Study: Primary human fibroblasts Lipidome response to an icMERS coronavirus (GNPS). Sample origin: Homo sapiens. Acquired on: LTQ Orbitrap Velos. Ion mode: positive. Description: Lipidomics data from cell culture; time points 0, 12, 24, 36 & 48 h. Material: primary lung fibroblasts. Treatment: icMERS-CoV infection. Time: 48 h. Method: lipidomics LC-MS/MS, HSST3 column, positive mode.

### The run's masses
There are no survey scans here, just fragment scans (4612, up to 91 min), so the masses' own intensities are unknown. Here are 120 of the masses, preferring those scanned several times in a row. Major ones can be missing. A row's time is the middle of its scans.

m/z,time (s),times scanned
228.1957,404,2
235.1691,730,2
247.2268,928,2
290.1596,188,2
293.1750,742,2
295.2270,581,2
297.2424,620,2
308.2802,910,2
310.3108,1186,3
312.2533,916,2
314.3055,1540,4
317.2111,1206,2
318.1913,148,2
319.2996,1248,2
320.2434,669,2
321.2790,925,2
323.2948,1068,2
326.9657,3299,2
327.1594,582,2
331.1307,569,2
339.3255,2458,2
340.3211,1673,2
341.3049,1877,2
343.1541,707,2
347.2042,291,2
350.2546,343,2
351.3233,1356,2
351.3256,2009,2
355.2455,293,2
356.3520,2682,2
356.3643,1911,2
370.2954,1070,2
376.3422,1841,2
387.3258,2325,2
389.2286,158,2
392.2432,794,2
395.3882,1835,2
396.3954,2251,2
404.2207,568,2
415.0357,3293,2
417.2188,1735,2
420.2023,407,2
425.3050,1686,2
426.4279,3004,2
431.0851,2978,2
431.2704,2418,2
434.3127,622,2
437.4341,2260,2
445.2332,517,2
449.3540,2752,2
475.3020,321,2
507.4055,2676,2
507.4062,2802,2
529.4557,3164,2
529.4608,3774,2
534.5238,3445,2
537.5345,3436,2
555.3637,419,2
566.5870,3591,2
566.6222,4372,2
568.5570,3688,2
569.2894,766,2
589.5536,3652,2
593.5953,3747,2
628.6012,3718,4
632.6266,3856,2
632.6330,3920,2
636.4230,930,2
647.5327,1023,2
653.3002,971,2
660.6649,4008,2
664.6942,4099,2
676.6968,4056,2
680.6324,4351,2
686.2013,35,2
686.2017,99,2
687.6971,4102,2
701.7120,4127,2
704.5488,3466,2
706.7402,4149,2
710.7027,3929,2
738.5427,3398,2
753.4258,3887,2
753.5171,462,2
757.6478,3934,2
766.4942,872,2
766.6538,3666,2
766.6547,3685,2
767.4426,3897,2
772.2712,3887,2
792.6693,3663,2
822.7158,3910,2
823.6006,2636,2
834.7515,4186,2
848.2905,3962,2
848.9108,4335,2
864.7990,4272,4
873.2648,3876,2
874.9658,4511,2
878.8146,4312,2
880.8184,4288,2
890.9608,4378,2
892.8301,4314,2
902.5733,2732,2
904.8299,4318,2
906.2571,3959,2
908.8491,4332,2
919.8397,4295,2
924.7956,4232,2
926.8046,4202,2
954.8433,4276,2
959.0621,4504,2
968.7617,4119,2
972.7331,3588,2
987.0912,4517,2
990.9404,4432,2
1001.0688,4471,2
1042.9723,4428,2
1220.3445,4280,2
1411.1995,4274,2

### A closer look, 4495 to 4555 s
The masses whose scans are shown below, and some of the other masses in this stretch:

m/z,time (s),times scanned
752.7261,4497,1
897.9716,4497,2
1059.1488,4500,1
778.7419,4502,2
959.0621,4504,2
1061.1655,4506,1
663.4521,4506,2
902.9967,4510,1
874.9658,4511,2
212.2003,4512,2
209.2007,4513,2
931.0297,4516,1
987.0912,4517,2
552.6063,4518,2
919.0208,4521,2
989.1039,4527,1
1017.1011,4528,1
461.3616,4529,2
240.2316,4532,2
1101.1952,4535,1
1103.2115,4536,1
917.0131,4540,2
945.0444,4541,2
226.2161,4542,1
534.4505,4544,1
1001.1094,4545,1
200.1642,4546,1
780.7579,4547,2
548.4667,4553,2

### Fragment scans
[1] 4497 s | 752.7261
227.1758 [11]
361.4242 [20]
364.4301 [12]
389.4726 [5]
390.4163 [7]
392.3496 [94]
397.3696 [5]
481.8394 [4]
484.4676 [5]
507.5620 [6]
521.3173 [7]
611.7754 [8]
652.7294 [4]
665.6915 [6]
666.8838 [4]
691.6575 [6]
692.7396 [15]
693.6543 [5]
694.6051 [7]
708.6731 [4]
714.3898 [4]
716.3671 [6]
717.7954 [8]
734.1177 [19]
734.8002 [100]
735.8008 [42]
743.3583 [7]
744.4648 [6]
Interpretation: Best ion formula, uncertain: C51H94NO2+.

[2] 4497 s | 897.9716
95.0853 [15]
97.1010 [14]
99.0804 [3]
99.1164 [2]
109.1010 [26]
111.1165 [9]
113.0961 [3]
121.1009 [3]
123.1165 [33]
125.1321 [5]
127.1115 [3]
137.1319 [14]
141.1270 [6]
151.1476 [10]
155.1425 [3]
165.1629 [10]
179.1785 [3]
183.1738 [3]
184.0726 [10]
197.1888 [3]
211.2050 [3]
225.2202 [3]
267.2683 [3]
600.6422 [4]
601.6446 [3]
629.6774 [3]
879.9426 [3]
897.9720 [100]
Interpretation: Fragments with one fitting formula: 151.1476 C11H19+, 137.1319 C10H17+, 125.1321 C9H17+, 123.1165 C9H15+, 121.1009 C9H13+, 111.1165 C8H15+, 109.1010 C8H13+, 99.1164 C7H15+, 97.1010 C7H13+, 95.0853 C7H11+. No formula scored well. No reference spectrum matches.

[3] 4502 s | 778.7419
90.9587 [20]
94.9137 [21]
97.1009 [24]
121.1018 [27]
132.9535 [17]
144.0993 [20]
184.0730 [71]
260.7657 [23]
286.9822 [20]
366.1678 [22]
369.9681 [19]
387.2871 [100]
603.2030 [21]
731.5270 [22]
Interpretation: Fragments with one fitting formula: 121.1018 C9H13+, 97.1009 C7H13+. No formula scored well. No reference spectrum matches.

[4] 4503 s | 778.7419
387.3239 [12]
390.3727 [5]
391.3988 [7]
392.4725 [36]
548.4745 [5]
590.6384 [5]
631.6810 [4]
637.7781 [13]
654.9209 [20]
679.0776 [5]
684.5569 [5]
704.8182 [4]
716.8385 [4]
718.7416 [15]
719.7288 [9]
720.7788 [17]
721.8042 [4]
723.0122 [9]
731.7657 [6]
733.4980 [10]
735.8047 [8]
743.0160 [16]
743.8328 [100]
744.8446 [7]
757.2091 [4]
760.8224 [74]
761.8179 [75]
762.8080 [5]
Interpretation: Best ion formula, uncertain: C53H96NO2+. Some main peaks are unassigned, so the spectrum may be mixed.

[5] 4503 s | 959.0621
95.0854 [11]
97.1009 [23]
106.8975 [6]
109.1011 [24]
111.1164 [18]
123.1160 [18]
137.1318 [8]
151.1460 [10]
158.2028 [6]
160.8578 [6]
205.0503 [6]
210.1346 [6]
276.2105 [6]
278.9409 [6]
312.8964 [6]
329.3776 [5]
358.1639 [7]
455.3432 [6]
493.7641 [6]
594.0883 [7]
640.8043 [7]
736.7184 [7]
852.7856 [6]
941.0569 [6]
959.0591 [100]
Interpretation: Fragments with one fitting formula: 137.1318 C10H17+, 111.1164 C8H15+, 109.1011 C8H13+, 97.1009 C7H13+, 95.0854 C7H11+. No formula scored well. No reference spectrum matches.

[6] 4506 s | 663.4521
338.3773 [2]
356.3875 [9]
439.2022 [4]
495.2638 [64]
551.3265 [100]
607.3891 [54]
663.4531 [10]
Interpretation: Likely Tris(2,4-di-tert-butylphenyl)phosphate, CC(C)(C)c1ccc(OP(=O)(Oc2ccc(C(C)(C)C)cc2C(C)(C)C)Oc2ccc(C(C)(C)C)cc2C(C)(C)C)c(C(C)(C)C)c1 or a close isomer (C42H63O4P, [M+H]+). Confidence 0.75.
Peaks:
- 495.2638: C30H40O4P+
- 551.3265: C34H48O4P+
- 607.3891: C38H56O4P+ (C4H8 lost)
- 663.4531: precursor
Candidates for C42H63O4P [M+H]+, with the chance of each:
- Tris(2,4-di-tert-butylphenyl)phosphate, CC(C)(C)c1ccc(OP(=O)(Oc2ccc(C(C)(C)C)cc2C(C)(C)C)Oc2ccc(C(C)(C)C)cc2C(C)(C)C)c(C(C)(C)C)c1 (49%)
- tris(3,5-ditert-butylphenyl) phosphate, CC(C)(C)c1cc(OP(=O)(Oc2cc(C(C)(C)C)cc(C(C)(C)C)c2)Oc2cc(C(C)(C)C)cc(C(C)(C)C)c2)cc(C(C)(C)C)c1 (4%)
- something else (47%)

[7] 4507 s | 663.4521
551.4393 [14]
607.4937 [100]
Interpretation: The ion is C42H64O4P+. This scan alone may not settle the call. Some main peaks are unassigned, so the spectrum may be mixed.

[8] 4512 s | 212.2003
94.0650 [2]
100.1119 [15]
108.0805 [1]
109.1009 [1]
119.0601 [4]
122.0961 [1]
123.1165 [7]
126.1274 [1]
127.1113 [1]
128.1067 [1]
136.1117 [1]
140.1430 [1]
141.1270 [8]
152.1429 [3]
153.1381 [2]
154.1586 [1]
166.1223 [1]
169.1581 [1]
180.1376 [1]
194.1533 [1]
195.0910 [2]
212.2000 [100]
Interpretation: C13H26NO+; most likely C13H25NO as [M+H]+. No structure assigned. Confidence 0.75.
Peaks:
- 94.0650: C6H8N+
- 100.1119: C6H14N+
- 108.0805: C7H10N+
- 109.1009: C8H13+
- 123.1165: C9H15+ (C4H11NO lost)
- 126.1274: C8H16N+ (C5H10O lost)
- 127.1113: C8H15O+ (C5H11N lost)
- 128.1067: C7H14NO+ (C6H12 lost)
- 141.1270: C9H17O+ (C4H9N lost)
- 152.1429: C10H18N+ (C3H8O lost)
- 154.1586: C10H20N+ (C3H6O lost)
- 212.2000: precursor

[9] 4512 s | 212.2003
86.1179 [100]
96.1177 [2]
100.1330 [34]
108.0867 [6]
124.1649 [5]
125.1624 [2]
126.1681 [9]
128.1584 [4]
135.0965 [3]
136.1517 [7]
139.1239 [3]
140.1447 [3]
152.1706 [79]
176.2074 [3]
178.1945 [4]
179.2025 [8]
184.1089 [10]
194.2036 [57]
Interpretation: Best ion formula, uncertain: C13H26NO+. This scan alone may not settle the call. Some main peaks are unassigned, so the spectrum may be mixed.

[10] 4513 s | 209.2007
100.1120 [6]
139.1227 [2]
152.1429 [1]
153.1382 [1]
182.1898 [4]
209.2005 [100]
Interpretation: C13H25N2+; most likely C13H24N2 as [M+H]+. No structure assigned. Confidence 0.82.
Peaks:
- 100.1120: C6H14N+
- 139.1227: C8H15N2+ (C5H10 lost)
- 152.1429: C10H18N+ (C3H7N lost)
- 153.1382: C9H17N2+ (C4H8 lost)
- 182.1898: C12H24N+ (HCN lost)
- 209.2005: precursor

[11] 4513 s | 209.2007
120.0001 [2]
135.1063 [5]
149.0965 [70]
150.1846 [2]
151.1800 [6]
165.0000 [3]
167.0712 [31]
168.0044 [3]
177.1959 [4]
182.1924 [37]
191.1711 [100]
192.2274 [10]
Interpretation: The ion is C13H25N2+. This scan alone may not settle the call. Some main peaks are unassigned, so the spectrum may be mixed.

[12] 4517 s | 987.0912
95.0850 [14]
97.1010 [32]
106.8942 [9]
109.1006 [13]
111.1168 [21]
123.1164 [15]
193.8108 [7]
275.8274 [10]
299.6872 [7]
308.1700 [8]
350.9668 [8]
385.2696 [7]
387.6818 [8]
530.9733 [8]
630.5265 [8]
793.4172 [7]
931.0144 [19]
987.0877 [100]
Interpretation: Fragments with one fitting formula: 123.1164 C9H15+, 111.1168 C8H15+, 109.1006 C8H13+, 97.1010 C7H13+, 95.0850 C7H11+. No formula scored well. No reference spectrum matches.

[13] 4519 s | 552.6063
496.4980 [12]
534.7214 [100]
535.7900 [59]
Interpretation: Best ion formula, uncertain: C37H78NO+.

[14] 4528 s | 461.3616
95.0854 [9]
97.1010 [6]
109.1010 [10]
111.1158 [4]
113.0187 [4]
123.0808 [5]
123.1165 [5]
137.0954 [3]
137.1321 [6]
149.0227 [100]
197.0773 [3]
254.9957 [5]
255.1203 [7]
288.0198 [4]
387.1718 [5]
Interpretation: C29H49O4+; most likely C29H48O4 as [M+H]+. No structure assigned. Confidence 0.88.
Peaks:
- 95.0854: C7H11+
- 97.1010: C7H13+
- 109.1010: C8H13+
- 111.1158: C8H15+
- 123.0808: C8H11O+
- 123.1165: C9H15+
- 137.1321: C10H17+
- 149.0227: C8H5O3+
Candidates for C29H48O4 [M+H]+, with the chance of each:
- 1-O-decyl 2-O-undecyl benzene-1,2-dicarboxylate, CCCCCCCCCCCOC(=O)c1ccccc1C(=O)OCCCCCCCCCC (19%)
- 2-henicosoxycarbonylbenzoic acid, CCCCCCCCCCCCCCCCCCCCCOC(=O)c1ccccc1C(=O)O (7%)
- 1-O-decyl 2-O-(9-methyldecyl) benzene-1,2-dicarboxylate, CCCCCCCCCCOC(=O)c1ccccc1C(=O)OCCCCCCCCC(C)C (3%)
- something else (71%)

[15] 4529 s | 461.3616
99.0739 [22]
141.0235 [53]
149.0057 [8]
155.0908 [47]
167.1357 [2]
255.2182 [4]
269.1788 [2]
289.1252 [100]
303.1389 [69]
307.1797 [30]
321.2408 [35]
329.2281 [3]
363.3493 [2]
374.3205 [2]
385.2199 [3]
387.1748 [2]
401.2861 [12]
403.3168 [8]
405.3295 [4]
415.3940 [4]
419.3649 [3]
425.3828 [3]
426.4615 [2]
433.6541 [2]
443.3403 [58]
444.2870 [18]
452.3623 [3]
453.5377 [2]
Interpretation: The ion is C29H49O4+. This scan alone may not settle the call. Some main peaks are unassigned, so the spectrum may be mixed.

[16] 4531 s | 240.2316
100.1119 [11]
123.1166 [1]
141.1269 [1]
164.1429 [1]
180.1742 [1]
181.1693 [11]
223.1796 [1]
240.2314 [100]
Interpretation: Best ion formula, uncertain: C15H30NO+.

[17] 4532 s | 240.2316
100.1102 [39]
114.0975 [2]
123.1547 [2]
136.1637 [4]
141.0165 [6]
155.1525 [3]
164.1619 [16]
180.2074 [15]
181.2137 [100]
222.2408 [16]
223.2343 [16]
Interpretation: Best ion formula, uncertain: C15H30NO+. Some main peaks are unassigned, so the spectrum may be mixed.

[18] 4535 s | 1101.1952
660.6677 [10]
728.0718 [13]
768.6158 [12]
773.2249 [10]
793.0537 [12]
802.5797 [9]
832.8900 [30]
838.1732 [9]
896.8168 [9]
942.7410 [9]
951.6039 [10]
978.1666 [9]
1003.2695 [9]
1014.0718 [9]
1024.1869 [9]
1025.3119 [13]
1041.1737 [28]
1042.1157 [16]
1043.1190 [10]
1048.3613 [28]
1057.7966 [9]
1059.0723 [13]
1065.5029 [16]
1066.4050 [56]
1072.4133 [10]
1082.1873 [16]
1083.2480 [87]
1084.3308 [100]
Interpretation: Precursor loses C3H9N to 1042.1157, C2H4O2 to 1041.1737. No formula scored well. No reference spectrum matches.

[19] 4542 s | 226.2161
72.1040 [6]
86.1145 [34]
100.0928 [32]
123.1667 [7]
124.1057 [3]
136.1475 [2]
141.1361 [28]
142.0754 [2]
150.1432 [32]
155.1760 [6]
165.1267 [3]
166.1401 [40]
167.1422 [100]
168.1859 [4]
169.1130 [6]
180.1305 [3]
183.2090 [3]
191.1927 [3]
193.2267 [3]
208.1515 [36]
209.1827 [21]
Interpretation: Best ion formula, uncertain: C14H28NO+. Some main peaks are unassigned, so the spectrum may be mixed.

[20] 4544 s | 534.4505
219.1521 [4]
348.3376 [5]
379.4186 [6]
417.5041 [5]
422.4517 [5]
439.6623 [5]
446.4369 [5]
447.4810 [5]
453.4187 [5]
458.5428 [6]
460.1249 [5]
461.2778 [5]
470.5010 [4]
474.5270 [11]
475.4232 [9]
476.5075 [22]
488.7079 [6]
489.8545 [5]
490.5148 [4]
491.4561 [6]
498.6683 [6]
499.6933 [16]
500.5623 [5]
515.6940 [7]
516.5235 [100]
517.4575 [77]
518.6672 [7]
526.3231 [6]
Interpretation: Best ion formula, uncertain: C33H60NO4+. This scan alone may not settle the call.

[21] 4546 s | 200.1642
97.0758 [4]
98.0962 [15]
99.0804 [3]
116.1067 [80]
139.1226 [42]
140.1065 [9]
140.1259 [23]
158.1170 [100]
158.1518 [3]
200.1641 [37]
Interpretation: C11H22NO2+; most likely C11H21NO2 as [M+H]+. No structure assigned. Confidence 0.74.
Peaks:
- 98.0962: C6H12N+
- 116.1067: C6H14NO+ (C5H8O lost)
- 140.1065: C8H14NO+ (C3H8O lost)
- 158.1170: C8H16NO2+ (C3H6 lost)
- 200.1641: precursor

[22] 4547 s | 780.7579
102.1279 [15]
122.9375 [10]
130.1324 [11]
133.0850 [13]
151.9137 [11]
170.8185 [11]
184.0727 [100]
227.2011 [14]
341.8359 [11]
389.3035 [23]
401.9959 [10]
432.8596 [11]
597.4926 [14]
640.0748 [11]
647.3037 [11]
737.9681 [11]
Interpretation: Fragments with one fitting formula: 130.1324 C6H16N3+, 102.1279 C6H16N+. No formula scored well. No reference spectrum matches.

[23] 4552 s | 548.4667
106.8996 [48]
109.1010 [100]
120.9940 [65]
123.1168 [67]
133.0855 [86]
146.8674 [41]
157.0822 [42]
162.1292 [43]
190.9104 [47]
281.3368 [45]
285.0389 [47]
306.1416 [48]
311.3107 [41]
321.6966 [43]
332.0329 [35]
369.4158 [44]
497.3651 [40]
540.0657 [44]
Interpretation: Best ion formula, uncertain: C34H62NO4+. This scan alone may not settle the call.

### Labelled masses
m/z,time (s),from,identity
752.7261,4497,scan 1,tentatively C51H94NO2+
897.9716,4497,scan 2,not assigned
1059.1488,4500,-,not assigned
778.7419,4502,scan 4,tentatively C53H96NO2+ (the spectrum may be mixed)
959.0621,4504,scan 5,not assigned
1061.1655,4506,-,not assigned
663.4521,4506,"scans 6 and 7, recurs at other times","likely Tris(2,4-di-tert-butylphenyl)phosphate or an isomer, C42H63O4P [M+H]+, usually a lab contaminant (perhaps background, or a peak's tail)"
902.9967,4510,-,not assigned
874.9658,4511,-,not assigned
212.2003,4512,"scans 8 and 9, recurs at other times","probably C13H25NO [M+H]+ (perhaps background, or a peak's tail)"
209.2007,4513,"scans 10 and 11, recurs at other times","probably C13H24N2 [M+H]+ (perhaps background, or a peak's tail)"
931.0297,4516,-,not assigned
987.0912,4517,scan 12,not assigned
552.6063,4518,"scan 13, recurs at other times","tentatively C37H78NO+ (perhaps background, or a peak's tail)"
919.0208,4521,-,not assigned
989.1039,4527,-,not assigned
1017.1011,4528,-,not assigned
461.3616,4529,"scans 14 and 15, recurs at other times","probably C29H48O4 [M+H]+ (perhaps background, or a peak's tail)"
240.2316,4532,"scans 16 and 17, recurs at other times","tentatively C15H30NO+ (perhaps background, or a peak's tail)"
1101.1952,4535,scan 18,not assigned
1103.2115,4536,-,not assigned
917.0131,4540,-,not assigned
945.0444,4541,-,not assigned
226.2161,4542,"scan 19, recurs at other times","tentatively C14H28NO+ (the spectrum may be mixed) (perhaps background, or a peak's tail)"
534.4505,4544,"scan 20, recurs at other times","tentatively C33H60NO4+ (perhaps background, or a peak's tail)"
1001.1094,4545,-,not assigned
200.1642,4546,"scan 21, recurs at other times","probably C11H21NO2 [M+H]+ (perhaps background, or a peak's tail)"
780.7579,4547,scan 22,not assigned
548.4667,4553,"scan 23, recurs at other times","tentatively C34H62NO4+ (perhaps background, or a peak's tail)"